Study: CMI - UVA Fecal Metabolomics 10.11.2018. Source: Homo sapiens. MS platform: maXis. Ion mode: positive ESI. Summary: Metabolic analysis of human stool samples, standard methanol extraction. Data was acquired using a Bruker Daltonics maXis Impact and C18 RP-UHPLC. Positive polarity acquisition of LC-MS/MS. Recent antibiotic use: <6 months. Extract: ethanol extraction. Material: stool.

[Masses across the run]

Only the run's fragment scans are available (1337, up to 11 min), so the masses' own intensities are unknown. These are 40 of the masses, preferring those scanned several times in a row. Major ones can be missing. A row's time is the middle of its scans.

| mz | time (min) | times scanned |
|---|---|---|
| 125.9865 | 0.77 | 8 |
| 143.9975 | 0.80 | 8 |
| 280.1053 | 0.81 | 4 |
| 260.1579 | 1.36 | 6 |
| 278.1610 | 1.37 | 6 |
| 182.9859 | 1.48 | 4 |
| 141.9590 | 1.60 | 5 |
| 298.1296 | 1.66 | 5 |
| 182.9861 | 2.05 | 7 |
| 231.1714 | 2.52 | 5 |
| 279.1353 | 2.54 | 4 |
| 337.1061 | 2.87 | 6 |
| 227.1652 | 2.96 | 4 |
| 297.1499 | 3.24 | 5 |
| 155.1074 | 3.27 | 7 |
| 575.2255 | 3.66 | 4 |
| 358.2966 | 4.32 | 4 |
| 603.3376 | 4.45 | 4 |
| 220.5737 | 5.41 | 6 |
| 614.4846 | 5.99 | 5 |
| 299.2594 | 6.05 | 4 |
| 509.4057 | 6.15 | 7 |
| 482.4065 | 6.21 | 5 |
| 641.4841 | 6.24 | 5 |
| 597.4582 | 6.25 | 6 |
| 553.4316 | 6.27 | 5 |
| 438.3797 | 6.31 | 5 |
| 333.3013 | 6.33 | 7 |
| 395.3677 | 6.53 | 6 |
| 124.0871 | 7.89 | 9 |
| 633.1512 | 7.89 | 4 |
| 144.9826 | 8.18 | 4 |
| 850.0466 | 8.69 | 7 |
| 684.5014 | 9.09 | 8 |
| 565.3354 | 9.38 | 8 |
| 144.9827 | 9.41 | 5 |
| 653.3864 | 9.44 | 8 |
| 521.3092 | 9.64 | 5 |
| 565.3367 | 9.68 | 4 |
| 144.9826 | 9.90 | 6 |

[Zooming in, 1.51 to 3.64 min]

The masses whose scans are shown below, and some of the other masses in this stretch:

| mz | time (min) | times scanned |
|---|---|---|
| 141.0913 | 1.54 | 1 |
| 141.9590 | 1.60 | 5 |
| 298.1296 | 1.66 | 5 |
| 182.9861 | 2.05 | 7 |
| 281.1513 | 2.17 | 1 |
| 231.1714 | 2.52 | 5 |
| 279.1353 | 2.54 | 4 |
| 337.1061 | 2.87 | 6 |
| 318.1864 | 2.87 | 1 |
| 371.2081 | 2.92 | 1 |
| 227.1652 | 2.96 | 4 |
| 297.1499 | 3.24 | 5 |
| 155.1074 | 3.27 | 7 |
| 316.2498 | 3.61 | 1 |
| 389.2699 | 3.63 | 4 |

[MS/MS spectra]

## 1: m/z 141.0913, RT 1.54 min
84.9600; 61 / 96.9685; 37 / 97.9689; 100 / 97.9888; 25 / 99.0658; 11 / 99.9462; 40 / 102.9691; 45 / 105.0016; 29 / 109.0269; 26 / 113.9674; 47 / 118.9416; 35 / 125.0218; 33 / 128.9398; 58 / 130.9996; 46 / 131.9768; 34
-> Ion formula probably C8H13O2+. Some main peaks are unassigned, so the spectrum may be mixed.

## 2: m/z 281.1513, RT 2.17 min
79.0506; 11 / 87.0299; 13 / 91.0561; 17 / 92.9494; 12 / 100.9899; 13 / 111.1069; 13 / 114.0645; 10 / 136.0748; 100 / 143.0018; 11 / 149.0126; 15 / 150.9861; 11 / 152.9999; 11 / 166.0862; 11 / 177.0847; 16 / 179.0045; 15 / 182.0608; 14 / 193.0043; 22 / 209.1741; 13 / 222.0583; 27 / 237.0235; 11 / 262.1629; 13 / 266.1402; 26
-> Composition C14H21N2O4+; not identified further. This scan alone may not settle the call. Some main peaks are unassigned, so the spectrum may be mixed.

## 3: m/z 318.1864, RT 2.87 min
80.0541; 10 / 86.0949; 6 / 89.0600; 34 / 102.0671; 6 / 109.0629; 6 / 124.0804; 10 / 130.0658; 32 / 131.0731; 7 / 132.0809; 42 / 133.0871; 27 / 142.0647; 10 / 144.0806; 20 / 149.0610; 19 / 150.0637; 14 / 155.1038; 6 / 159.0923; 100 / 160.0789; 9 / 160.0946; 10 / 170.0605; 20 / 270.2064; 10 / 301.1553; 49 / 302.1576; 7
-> Fragments with one fitting formula: 133.0871 C6H13O3+, 132.0809 C9H10N+, 130.0658 C9H8N+, 89.0600 C4H9O2+. Formula: undetermined. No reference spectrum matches.

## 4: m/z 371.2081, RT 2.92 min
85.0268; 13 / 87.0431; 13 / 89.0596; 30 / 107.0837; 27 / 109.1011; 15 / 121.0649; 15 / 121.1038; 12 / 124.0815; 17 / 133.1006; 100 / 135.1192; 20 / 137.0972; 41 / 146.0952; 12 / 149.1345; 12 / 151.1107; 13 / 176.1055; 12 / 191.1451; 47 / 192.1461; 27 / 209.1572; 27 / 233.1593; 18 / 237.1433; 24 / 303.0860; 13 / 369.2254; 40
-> Composition C19H31O7+; not identified further.

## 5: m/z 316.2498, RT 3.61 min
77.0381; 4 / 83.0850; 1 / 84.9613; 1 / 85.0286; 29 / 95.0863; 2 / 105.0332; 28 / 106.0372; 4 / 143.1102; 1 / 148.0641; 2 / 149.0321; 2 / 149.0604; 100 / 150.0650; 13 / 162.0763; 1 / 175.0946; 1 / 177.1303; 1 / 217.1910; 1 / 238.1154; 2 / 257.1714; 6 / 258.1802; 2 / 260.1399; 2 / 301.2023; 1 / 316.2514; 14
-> Ion formula probably C17H34NO4+.
Peak assignments: 316.2514 precursor; 149.0604 C9H9O2+; 105.0332 C7H5O+; 85.0286 C4H5O2+

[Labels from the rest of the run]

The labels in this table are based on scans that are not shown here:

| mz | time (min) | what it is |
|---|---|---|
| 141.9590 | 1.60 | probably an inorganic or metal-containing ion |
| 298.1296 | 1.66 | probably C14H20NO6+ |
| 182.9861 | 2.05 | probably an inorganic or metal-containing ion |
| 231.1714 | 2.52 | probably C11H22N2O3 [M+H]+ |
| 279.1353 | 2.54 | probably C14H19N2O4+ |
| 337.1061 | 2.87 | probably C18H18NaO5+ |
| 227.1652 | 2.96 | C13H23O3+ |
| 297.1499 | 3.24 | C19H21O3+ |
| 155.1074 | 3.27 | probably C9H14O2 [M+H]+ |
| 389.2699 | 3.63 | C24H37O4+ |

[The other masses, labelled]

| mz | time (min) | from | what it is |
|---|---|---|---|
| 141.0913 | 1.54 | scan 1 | tentatively C8H13O2+ (the spectrum may be mixed) |
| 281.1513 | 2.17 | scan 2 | probably C14H21N2O4+ (the spectrum may be mixed) |
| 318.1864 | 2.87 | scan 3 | unknown |
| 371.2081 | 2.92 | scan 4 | probably C19H31O7+ |
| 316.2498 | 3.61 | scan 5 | tentatively C17H34NO4+ |